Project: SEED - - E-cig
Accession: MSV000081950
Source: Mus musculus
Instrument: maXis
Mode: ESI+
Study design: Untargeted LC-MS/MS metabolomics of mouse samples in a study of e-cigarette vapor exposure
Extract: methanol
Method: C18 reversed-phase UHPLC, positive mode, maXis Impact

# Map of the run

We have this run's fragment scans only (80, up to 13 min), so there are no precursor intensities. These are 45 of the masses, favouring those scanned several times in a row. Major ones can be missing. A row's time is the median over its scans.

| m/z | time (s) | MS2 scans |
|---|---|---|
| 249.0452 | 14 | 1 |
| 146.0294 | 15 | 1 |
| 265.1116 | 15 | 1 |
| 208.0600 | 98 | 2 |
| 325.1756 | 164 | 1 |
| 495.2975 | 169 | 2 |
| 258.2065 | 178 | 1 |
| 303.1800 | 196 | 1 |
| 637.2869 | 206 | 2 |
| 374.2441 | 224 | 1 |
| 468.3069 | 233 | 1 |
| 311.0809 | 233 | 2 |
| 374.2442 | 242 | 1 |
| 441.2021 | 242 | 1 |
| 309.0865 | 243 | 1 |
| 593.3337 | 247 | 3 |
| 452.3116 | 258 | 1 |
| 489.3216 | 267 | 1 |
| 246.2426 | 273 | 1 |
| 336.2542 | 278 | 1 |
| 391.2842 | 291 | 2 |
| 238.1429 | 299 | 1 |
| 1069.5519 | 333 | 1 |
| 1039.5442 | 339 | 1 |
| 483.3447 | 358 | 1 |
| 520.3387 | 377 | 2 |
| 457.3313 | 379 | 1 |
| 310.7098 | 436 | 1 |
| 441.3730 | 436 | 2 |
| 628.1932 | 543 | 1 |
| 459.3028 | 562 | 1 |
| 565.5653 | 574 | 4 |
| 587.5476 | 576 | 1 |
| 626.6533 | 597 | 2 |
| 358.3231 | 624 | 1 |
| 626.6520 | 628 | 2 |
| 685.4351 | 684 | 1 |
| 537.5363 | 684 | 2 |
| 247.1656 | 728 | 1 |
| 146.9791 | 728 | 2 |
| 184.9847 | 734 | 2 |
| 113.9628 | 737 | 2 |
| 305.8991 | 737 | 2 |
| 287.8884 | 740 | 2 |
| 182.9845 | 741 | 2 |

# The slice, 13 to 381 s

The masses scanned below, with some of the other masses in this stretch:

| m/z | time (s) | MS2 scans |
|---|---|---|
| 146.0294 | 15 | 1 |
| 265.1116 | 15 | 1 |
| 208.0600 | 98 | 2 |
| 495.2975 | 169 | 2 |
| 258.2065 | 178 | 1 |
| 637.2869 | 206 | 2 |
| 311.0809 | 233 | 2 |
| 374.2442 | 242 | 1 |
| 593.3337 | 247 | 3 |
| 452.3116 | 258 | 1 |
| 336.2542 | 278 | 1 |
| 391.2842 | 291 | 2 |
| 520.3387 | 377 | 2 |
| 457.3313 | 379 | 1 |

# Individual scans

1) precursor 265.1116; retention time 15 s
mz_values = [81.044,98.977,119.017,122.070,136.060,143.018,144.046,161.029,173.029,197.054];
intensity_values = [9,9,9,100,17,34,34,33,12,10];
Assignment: Composition C12H17N4OS+; not identified further. Confidence 0.96. Class: Diazines.
Peaks: 81.044 = C4H5N2+ | 122.070 = C6H8N3+

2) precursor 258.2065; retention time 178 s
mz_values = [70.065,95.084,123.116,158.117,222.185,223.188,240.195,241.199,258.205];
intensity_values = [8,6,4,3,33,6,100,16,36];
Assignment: Likely formula C14H27NO3 ([M+H]+, ion C14H28NO3+). Confidence 0.95.
Peaks: 70.065 = C4H8N+ | 95.084 = C7H11+ | 123.116 = C9H15+ | 222.185 = C14H24NO+ loss of 2 H2O | 240.195 = C14H26NO2+ loss of H2O | 258.205 = C14H28NO3+ precursor
Candidates for C14H27NO3 [M+H]+, with the chance of each: CC1NC(CCCCCCCC(=O)O)CCC1O: 21% | other: 79%

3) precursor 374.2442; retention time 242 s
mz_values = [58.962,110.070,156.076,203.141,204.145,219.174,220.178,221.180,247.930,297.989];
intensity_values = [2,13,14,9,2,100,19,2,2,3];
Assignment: Likely formula C21H31N3O3 ([M+H]+, ion C21H32N3O3+). Confidence 0.96. Class: Carboxylic acids and derivatives.
Peaks: 110.070 = C5H8N3+ | 156.076 = C6H10N3O2+ | 219.174 = C15H23O+
Candidates for C21H31N3O3 [M+H]+, with the chance of each: CC(C)(C)c1cc(CNC(Cc2cnc[nH]2)C(=O)O)cc(C(C)(C)C)c1O (in silico): 20% | other: 80%

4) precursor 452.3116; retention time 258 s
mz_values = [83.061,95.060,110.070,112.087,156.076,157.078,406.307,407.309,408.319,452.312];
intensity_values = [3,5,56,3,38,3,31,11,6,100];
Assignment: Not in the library, but it fragments like FA 18:2 amide of histidine offset by +34.0055 = +H2O2. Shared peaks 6, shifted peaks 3. Likely C24H41N3O5, observed as [M+H]+. Suggests two hydroxyls across a double bond. Treat the relationship as a lead only.
Peaks: 95.060 = C5H7N2+ | 110.070 = C5H8N3+ | 112.087 = C5H10N3+ | 156.076 = C6H10N3O2+ | 406.307 = C23H40N3O3+ loss of CH2O2 | 452.312 = C24H42N3O5+ precursor

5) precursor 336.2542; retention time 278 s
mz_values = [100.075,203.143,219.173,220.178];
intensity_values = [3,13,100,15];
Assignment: Composition C20H34NO3+; not identified further. Confidence 0.99.
Peaks: 203.143 = C14H19O+ | 219.173 = C15H23O+

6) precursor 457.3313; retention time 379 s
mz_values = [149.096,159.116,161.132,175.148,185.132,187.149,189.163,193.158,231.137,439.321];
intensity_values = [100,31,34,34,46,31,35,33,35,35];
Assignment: Likely formula C29H44O4 ([M+H]+, ion C29H45O4+). Confidence 0.81.
Peaks: 149.096 = C10H13O+ | 159.116 = C12H15+ | 161.132 = C12H17+ | 175.148 = C13H19+ | 185.132 = C14H17+ | 187.149 = C14H19+ | 189.163 = C14H21+ | 193.158 = C13H21O+ | 231.137 = C15H19O2+ | 439.321 = C29H43O3+ loss of H2O
Candidates for C29H44O4 [M+H]+, with the chance of each: 30-Norhederagenin, C=C1CCC2(C(=O)O)CCC3(C)C(=CCC4C5(C)CCC(O)C(C)(CO)C5CCC43C)C2C1: 15% | CC(C)=CCCC1=C2C(CC3(C)C2CC(O)C2C4(C)CCC(O)C(C)C4CCC23C)OC1=O: 10% | other: 75%

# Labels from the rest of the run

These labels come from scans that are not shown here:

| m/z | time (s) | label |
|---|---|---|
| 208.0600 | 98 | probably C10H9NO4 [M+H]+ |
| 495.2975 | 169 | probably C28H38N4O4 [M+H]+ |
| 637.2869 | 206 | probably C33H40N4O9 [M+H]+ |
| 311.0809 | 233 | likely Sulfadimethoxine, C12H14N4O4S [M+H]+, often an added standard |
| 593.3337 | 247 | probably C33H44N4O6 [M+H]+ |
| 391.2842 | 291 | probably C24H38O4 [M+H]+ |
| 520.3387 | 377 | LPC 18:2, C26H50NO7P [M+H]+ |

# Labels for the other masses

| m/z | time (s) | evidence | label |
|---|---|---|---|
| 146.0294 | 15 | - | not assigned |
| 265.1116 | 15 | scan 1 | C12H17N4OS+ |
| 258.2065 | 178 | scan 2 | probably C14H27NO3 [M+H]+ |
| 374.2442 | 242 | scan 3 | probably C21H31N3O3 [M+H]+ |
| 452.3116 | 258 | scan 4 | probably C24H41N3O5 [M+H]+ |
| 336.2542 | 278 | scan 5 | C20H34NO3+ |
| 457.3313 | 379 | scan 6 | probably C29H44O4 [M+H]+ |